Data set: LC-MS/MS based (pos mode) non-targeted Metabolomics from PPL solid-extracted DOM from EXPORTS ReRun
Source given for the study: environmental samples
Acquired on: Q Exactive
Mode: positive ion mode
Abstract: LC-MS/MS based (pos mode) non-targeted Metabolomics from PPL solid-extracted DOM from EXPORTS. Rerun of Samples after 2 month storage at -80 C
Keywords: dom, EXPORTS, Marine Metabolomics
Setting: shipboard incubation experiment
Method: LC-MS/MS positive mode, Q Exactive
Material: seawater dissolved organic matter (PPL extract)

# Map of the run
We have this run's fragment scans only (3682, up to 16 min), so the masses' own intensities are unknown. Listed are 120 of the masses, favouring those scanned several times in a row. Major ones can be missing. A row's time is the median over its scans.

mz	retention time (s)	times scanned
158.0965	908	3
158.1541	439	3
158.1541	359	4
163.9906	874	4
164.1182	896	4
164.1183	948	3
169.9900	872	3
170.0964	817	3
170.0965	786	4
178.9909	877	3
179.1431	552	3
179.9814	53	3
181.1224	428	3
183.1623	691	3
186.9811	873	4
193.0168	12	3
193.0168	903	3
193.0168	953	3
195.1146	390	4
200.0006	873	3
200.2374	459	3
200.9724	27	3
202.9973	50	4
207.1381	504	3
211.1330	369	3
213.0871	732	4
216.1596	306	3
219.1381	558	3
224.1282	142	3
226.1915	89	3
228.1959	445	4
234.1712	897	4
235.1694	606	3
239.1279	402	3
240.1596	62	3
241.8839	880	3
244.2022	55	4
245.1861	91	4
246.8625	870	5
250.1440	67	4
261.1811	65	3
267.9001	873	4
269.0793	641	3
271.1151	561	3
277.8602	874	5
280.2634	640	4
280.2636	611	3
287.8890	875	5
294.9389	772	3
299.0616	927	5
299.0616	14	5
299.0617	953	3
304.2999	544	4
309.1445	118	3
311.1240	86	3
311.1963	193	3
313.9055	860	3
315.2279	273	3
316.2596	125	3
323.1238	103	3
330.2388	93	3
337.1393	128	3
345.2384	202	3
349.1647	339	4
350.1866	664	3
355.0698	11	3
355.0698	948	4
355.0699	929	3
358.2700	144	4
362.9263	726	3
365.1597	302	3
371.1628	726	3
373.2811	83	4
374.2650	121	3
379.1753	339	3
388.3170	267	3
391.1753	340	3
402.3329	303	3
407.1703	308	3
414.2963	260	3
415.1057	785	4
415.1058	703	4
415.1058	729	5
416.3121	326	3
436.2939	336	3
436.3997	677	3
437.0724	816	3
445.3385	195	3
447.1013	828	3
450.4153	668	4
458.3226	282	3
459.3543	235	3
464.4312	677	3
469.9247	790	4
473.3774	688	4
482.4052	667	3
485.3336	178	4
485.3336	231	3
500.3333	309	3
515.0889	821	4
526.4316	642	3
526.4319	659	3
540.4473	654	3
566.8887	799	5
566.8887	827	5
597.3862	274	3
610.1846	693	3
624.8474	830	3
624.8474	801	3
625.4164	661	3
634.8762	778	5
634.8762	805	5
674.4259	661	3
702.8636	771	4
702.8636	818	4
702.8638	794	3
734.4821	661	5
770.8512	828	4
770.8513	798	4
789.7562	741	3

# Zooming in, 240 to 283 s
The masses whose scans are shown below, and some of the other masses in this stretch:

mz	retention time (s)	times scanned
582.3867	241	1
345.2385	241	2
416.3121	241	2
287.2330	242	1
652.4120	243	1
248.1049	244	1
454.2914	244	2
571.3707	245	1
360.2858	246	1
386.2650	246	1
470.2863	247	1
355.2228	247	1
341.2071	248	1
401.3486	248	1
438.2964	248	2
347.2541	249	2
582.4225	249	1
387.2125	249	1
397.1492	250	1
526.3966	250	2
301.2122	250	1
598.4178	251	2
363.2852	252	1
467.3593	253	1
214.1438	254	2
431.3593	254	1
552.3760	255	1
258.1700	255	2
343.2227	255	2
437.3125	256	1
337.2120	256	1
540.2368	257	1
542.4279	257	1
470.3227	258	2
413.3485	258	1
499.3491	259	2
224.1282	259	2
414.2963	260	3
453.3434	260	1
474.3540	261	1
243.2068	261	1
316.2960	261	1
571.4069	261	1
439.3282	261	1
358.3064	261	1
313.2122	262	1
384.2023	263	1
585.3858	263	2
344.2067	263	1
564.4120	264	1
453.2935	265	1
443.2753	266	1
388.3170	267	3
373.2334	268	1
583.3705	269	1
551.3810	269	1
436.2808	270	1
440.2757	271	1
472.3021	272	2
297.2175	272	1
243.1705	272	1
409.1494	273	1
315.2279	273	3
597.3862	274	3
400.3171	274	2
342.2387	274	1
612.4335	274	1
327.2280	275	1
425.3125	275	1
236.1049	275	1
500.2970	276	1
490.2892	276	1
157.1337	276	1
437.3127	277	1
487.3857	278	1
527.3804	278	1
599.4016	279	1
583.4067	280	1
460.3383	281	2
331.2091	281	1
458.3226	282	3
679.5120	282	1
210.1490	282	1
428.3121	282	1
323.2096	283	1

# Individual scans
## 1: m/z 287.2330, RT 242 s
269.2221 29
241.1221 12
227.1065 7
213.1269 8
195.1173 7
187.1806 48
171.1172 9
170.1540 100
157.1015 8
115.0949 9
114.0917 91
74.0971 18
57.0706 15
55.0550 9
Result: Ion formula C15H31N2O3+; adduct and structure open.
Assigned peaks: 55.0550 C4H7+; 57.0706 C4H9+; 74.0971 C4H12N+; 114.0917 C6H12NO+; 157.1015 C12H13+; 170.1540 C10H20NO+; 187.1806 C10H23N2O+

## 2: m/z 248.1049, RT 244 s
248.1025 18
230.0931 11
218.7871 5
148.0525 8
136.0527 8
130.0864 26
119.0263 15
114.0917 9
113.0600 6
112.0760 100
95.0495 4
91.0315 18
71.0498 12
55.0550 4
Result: Best ion formula, uncertain: C12H19KNO2+. This ion alone may not settle the call.
Assigned peaks: 55.0550 C4H7+; 71.0498 C4H7O+; 95.0495 C6H7O+; 112.0760 C6H10NO+; 113.0600 C6H9O2+; 114.0917 C6H12NO+; 119.0263 C6H8K+; 130.0864 C6H12NO2+; 136.0527 C6H11KN+; 148.0525 C7H11KN+

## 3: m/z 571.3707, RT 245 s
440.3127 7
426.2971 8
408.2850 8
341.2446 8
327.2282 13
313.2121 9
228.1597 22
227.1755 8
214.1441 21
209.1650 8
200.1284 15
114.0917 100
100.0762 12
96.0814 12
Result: Formula candidates: C28H51N4O8+, score 0.28. Low-mass fragments fit 114.0917 C6H12NO+, 100.0762 C5H10NO+, 96.0814 C6H10N+.

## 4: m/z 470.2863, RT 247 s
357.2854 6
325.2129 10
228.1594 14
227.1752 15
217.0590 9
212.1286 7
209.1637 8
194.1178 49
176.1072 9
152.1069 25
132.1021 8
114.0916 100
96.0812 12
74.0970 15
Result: Low-mass fragments fit 132.1021 C6H14NO2+, 114.0916 C6H12NO+, 96.0812 C6H10N+, 74.0970 C4H12N+.

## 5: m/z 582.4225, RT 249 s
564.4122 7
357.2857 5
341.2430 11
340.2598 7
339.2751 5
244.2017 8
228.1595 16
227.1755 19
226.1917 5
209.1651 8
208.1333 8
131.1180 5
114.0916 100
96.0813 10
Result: Likely formula C30H55N5O6 ([M+H]+, ion C30H56N5O6+).
Assigned peaks: 96.0813 C6H10N+; 114.0916 C6H12NO+; 131.1180 C6H15N2O+; 208.1333 C12H18NO2+; 209.1651 C12H21N2O+; 226.1917 C12H24N3O+; 227.1755 C12H23N2O2+; 228.1595 C12H22NO3+; 340.2598 C18H34N3O3+; 341.2430 C16H31N5O3+•; 564.4122 C30H54N5O5+ loss of H2O

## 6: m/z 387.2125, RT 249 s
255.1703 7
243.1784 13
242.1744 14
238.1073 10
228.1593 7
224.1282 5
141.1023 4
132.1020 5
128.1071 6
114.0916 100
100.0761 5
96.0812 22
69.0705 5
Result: Best ion formula, uncertain: C18H31N2O7+.
Assigned peaks: 69.0705 C5H9+; 96.0812 C6H10N+; 100.0761 C5H10NO+; 114.0916 C6H12NO+; 128.1071 C7H14NO+; 132.1020 C6H14NO2+; 141.1023 C7H13N2O+; 224.1282 C12H18NO3+; 228.1593 C12H22NO3+; 238.1073 C12H16NO4+; 255.1703 C13H23N2O3+

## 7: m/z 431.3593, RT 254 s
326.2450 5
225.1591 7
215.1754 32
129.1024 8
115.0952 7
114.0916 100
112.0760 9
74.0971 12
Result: Low-mass fragments fit 129.1024 C6H13N2O+, 114.0916 C6H12NO+, 112.0760 C6H10NO+, 74.0971 C4H12N+.

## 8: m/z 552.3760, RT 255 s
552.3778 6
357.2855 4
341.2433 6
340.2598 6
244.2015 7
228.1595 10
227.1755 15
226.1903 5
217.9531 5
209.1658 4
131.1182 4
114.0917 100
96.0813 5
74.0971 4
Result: Low-mass fragments fit 114.0917 C6H12NO+, 96.0813 C6H10N+.

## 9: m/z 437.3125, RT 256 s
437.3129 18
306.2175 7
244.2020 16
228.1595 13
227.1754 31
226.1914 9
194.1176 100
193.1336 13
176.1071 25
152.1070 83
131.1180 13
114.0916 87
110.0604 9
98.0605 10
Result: Best ion formula, uncertain: C23H41N4O4+.
Assigned peaks: 98.0605 C5H8NO+; 110.0604 C6H8NO+; 114.0916 C6H12NO+; 131.1180 C6H15N2O+; 152.1070 C9H14NO+; 176.1071 C11H14NO+; 193.1336 C11H17N2O+; 194.1176 C11H16NO2+; 226.1914 C12H24N3O+; 227.1754 C12H23N2O2+; 228.1595 C12H22NO3+; 244.2020 C12H26N3O2+; 437.3129 C23H41N4O4+ (precursor)

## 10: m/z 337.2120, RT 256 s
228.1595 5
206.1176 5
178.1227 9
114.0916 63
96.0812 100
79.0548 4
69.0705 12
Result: Ion formula C18H29N2O4+; adduct and structure open. Possibly formed in the source.
Assigned peaks: 69.0705 C5H9+; 79.0548 C6H7+; 96.0812 C6H10N+; 114.0916 C6H12NO+; 178.1227 C11H16NO+; 206.1176 C12H16NO2+; 228.1595 C12H22NO3+

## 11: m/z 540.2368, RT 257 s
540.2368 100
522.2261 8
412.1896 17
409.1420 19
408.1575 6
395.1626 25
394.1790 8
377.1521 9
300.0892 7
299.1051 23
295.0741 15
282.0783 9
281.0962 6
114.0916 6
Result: Formula C26H30FN7O5 ([M+H]+), rings plus double bonds: 15. No structure assigned.
Assigned peaks: 114.0916 C6H12NO+; 522.2261 C26H29FN7O4+ loss of H2O; 540.2368 C26H31FN7O5+ (precursor)

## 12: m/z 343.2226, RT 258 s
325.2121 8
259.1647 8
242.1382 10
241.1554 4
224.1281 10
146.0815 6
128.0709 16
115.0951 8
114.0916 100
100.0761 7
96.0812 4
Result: Likely formula C17H30N2O5 ([M+H]+, ion C17H31N2O5+).
Assigned peaks: 96.0812 C6H10N+; 100.0761 C5H10NO+; 114.0916 C6H12NO+; 128.0709 C6H10NO2+; 146.0815 C6H12NO3+; 224.1281 C12H18NO3+; 241.1554 C12H21N2O3+

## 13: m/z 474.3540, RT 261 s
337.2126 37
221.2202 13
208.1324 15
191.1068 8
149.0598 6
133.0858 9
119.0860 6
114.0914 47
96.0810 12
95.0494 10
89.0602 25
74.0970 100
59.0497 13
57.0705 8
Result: Formula candidates: C24H48N3O6+, score 0.32. Low-mass fragments fit 119.0860 C9H11+, 114.0914 C6H12NO+, 96.0810 C6H10N+, 95.0494 C6H7O+, 89.0602 C4H9O2+, 74.0970 C4H12N+, 59.0497 C3H7O+, 57.0705 C4H9+.

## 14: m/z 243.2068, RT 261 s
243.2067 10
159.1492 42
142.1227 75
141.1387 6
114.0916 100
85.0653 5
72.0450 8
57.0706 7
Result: Likely formula C13H26N2O2 ([M+H]+, ion C13H27N2O2+). Likely class: Fatty Acyls.
Assigned peaks: 57.0706 C4H9+; 72.0450 C3H6NO+; 85.0653 C5H9O+; 114.0916 C6H12NO+; 141.1387 C8H17N2+; 142.1227 C8H16NO+; 159.1492 C8H19N2O+ loss of C5H8O; 243.2067 C13H27N2O2+ (precursor)

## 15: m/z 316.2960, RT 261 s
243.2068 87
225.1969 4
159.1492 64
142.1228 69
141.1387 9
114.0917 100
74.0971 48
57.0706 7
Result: Formula candidates: C17H38N3O2+, score 0.80. If right, neutral C17H37N3O2, [M+H]+. Under C17H38N3O2+: assigned product ions: 243.2068 C13H27N2O2+, 159.1492 C8H19N2O+, 142.1228 C8H16NO+, 141.1387 C8H17N2+, 114.0917 C6H12NO+, 74.0971 C4H12N+, 57.0706 C4H9+.

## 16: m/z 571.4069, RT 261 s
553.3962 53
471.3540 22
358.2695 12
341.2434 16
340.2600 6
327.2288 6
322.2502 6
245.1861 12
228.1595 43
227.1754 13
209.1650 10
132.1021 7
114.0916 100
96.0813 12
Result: Likely formula C29H54N4O7 ([M+H]+, ion C29H55N4O7+).
Assigned peaks: 96.0813 C6H10N+; 114.0916 C6H12NO+; 132.1021 C6H14NO2+; 209.1650 C12H21N2O+; 227.1754 C12H23N2O2+; 228.1595 C12H22NO3+; 245.1861 C12H25N2O3+; 322.2502 C18H32N3O2+; 327.2288 C17H31N2O4+; 340.2600 C18H34N3O3+; 553.3962 C29H53N4O6+ loss of H2O
Chance of each structure for C29H54N4O7 [M+H]+: CC(C)(C)OC(=O)NCCCCCC(=O)NCCCCCC(=O)NCCCCCC(=O)NCCCCCC(=O)O 43%; none of these 57%

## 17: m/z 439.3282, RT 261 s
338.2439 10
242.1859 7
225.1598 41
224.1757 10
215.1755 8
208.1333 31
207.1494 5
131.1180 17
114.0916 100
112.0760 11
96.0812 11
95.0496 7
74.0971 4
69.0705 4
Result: Low-mass fragments fit 131.1180 C6H15N2O+, 114.0916 C6H12NO+, 112.0760 C6H10NO+, 96.0812 C6H10N+, 95.0496 C6H7O+.

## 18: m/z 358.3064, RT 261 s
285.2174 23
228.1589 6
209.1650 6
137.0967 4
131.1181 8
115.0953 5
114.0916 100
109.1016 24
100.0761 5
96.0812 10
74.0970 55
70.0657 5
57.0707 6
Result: Formula candidates: C19H40N3O3+, score 0.60. If right, neutral C19H39N3O3, [M+H]+. Under C19H40N3O3+: assigned ions: 285.2174 C15H29N2O3+, 137.0967 C9H13O+, 131.1181 C6H15N2O+, 114.0916 C6H12NO+, 109.1016 C8H13+, 100.0761 C5H10NO+, 96.0812 C6H10N+, 74.0970 C4H12N+, 70.0657 C4H8N+, 57.0707 C4H9+.

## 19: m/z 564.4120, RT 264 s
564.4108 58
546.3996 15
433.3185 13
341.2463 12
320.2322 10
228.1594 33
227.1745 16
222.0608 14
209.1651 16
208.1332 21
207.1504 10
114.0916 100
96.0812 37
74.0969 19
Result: Low-mass fragments fit 114.0916 C6H12NO+, 96.0812 C6H10N+, 74.0969 C4H12N+.

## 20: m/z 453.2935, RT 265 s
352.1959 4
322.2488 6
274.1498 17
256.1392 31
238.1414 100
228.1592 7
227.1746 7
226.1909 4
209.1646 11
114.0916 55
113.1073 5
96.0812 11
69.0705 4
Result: Low-mass fragments fit 114.0916 C6H12NO+, 113.1073 C6H13N2+, 96.0812 C6H10N+.

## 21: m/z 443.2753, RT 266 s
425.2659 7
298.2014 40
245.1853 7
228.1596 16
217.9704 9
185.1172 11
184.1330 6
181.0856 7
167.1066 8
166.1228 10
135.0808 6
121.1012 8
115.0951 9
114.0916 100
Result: Likely formula C22H38N2O7 ([M+H]+, ion C22H39N2O7+).
Assigned peaks: 114.0916 C6H12NO+; 121.1012 C9H13+; 135.0808 C9H11O+; 166.1228 C10H16NO+; 167.1066 C10H15O2+; 181.0856 C10H13O3+; 184.1330 C10H18NO2+; 185.1172 C10H17O3+; 228.1596 C12H22NO3+; 298.2014 C16H28NO4+; 425.2659 C22H37N2O6+ loss of H2O

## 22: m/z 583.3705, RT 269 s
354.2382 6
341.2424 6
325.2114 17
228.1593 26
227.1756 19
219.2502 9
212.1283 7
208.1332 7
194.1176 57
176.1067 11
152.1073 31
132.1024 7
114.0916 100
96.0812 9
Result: Low-mass fragments fit 152.1073 C9H14NO+, 132.1024 C6H14NO2+, 114.0916 C6H12NO+, 96.0812 C6H10N+.

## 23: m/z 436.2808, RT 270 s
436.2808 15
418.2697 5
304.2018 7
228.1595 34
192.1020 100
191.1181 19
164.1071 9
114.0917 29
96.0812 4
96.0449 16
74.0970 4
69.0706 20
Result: Ion formula C23H38N3O5+; adduct and structure open. Likely class: Fatty Acyls.
Assigned peaks: 69.0706 C5H9+; 74.0970 C4H12N+; 96.0449 C5H6NO+; 96.0812 C6H10N+; 114.0917 C6H12NO+; 164.1071 C10H14NO+; 191.1181 C11H15N2O+; 192.1020 C11H14NO2+; 228.1595 C12H22NO3+; 436.2808 C23H38N3O5+ (precursor)

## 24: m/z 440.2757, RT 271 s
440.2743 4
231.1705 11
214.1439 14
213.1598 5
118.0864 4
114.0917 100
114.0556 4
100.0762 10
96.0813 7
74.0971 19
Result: Likely formula C11H17NO3 ([2M+NH4]+, ion C22H38N3O6+). This ion alone may not settle the call.
Assigned peaks: 74.0971 C4H12N+; 96.0813 C6H10N+; 100.0762 C5H10NO+; 114.0556 C5H8NO2+; 114.0917 C6H12NO+; 118.0864 C5H12NO2+; 213.1598 C11H21N2O2+; 214.1439 C11H20NO3+; 231.1705 C11H23N2O3+; 440.2743 C22H38N3O6+ (precursor)

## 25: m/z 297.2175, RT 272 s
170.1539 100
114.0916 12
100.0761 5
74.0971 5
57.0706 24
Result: Best ion formula, uncertain: C16H29N2O3+.
Assigned peaks: 57.0706 C4H9+; 74.0971 C4H12N+; 100.0761 C5H10NO+; 114.0916 C6H12NO+; 170.1539 C10H20NO+

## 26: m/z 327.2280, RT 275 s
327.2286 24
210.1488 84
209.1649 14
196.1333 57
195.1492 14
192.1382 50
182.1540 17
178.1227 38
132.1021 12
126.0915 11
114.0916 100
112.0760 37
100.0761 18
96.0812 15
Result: Ion formula C17H31N2O4+; adduct and structure open.
Assigned peaks: 96.0812 C6H10N+; 100.0761 C5H10NO+; 112.0760 C6H10NO+; 114.0916 C6H12NO+; 126.0915 C7H12NO+; 132.1021 C6H14NO2+; 178.1227 C11H16NO+; 182.1540 C11H20NO+; 192.1382 C12H18NO+; 195.1492 C11H19N2O+; 196.1333 C11H18NO2+; 209.1649 C12H21N2O+; 210.1488 C12H20NO2+; 327.2286 C17H31N2O4+ (precursor)

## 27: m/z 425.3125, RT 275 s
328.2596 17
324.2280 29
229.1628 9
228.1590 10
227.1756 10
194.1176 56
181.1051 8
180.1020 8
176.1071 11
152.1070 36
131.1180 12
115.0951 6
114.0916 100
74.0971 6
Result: Formula candidates: C22H41N4O4+, score 0.37. Low-mass fragments fit 152.1070 C9H14NO+, 131.1180 C6H15N2O+, 114.0916 C6H12NO+, 74.0971 C4H12N+.

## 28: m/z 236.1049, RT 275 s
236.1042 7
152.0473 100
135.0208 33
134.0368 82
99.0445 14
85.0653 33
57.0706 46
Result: Likely formula C11H13N3O3 ([M+H]+, ion C11H14N3O3+).
Assigned peaks: 57.0706 C4H9+; 85.0653 C5H9O+; 99.0445 C5H7O2+; 134.0368 C8H6O2+•; 152.0473 C8H8O3+•; 236.1042 C11H14N3O3+ (precursor)

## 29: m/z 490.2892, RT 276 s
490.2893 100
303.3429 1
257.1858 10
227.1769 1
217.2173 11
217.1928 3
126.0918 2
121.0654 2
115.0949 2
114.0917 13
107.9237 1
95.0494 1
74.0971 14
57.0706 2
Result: Likely formula C24H41N3O6 ([M+Na]+, ion C24H41N3NaO6+). This ion alone may not settle the call.
Assigned peaks: 57.0706 C4H9+; 74.0971 C4H12N+; 95.0494 C6H7O+; 114.0917 C6H12NO+; 121.0654 C8H9O+; 126.0918 C7H12NO+; 217.2173 C13H29O2+; 490.2893 C24H41N3NaO6+ (precursor)

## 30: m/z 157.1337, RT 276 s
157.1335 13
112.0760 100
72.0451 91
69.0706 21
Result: Likely formula C8H16N2O ([M+H]+, ion C8H17N2O+).
Assigned peaks: 69.0706 C5H9+ loss of C3H8N2O; 72.0451 C3H6NO+ loss of C5H11N; 112.0760 C6H10NO+ loss of C2H7N; 157.1335 C8H17N2O+ (precursor)
Chance of each structure for C8H16N2O [M+H]+: N,N-dimethylpiperidine-1-carboxamide, CN(C)C(=O)N1CCCCC1 43%; none of these 57%

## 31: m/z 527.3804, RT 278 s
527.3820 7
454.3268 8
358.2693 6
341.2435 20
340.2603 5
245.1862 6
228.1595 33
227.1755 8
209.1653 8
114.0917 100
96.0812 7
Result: Likely formula C27H50N4O6 ([M+H]+, ion C27H51N4O6+). Likely class: Fatty Acyls.
Assigned peaks: 96.0812 C6H10N+; 114.0917 C6H12NO+; 209.1653 C12H21N2O+; 227.1755 C12H23N2O2+; 228.1595 C12H22NO3+; 245.1862 C12H25N2O3+; 340.2603 C18H34N3O3+; 527.3820 C27H51N4O6+ (precursor)
Chance of each structure for C27H50N4O6 [M+H]+: CCC(=O)NCCCCCC(=O)NCCCCCC(=O)NCCCCCC(=O)NCCCCCC(=O)O (in silico) 22%; none of these 78%

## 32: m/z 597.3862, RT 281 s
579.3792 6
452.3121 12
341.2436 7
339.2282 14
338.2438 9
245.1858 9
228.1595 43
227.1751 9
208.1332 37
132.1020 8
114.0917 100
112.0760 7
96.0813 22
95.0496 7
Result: Low-mass fragments fit 132.1020 C6H14NO2+, 114.0917 C6H12NO+, 112.0760 C6H10NO+, 96.0813 C6H10N+, 95.0496 C6H7O+.

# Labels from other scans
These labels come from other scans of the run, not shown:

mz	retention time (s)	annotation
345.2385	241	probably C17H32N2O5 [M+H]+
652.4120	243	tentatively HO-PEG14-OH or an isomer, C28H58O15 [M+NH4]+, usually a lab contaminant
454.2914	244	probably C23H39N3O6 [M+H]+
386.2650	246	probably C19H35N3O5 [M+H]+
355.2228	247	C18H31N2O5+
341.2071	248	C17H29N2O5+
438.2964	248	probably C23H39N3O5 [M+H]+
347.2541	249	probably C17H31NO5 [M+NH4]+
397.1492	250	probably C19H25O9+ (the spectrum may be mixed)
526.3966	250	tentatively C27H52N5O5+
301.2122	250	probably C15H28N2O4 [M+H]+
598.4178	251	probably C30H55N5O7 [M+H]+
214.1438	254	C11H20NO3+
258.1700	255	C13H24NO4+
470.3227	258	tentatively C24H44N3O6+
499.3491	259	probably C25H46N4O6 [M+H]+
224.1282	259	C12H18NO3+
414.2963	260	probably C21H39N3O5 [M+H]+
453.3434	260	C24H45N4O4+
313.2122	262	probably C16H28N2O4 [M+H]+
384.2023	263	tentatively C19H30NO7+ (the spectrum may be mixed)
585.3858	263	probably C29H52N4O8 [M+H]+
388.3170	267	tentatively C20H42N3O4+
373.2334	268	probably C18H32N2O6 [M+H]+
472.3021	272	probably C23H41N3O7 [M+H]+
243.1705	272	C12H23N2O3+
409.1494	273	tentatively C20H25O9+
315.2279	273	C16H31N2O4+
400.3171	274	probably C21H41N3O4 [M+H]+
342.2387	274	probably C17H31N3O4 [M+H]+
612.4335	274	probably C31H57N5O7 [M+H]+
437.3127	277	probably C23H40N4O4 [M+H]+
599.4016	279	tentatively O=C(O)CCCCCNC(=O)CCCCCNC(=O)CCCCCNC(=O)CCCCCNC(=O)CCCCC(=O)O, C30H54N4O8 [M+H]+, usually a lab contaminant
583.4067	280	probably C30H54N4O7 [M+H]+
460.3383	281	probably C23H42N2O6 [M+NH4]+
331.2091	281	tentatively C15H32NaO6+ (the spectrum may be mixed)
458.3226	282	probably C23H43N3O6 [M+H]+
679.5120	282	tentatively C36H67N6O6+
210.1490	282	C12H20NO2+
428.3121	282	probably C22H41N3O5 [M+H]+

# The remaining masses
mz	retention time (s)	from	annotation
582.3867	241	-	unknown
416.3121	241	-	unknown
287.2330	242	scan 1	C15H31N2O3+
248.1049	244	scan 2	tentatively C12H19KNO2+
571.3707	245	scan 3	unknown
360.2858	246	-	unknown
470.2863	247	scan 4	unknown
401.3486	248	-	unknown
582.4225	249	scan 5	probably C30H55N5O6 [M+H]+
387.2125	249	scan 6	tentatively C18H31N2O7+
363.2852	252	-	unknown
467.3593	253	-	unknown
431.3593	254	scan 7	unknown
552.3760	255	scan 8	unknown
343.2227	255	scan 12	probably C17H30N2O5 [M+H]+
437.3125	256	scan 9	tentatively C23H41N4O4+
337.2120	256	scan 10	C18H29N2O4+
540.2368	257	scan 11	probably C26H30FN7O5 [M+H]+
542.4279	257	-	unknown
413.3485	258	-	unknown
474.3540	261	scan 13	unknown
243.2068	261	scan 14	probably C13H26N2O2 [M+H]+
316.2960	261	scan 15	unknown
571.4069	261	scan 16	probably C29H54N4O7 [M+H]+
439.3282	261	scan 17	unknown
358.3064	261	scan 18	unknown
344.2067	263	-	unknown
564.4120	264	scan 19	unknown
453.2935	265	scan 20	unknown
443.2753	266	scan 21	probably C22H38N2O7 [M+H]+
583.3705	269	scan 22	unknown
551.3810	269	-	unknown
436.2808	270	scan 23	C23H38N3O5+
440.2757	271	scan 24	probably C11H17NO3 [2M+NH4]+
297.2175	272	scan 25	tentatively C16H29N2O3+
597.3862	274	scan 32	unknown
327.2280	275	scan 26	C17H31N2O4+
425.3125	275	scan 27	unknown
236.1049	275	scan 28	probably C11H13N3O3 [M+H]+
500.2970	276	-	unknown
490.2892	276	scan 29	probably C24H41N3O6 [M+Na]+
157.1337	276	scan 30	probably C8H16N2O [M+H]+
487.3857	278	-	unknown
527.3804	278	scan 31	probably C27H50N4O6 [M+H]+
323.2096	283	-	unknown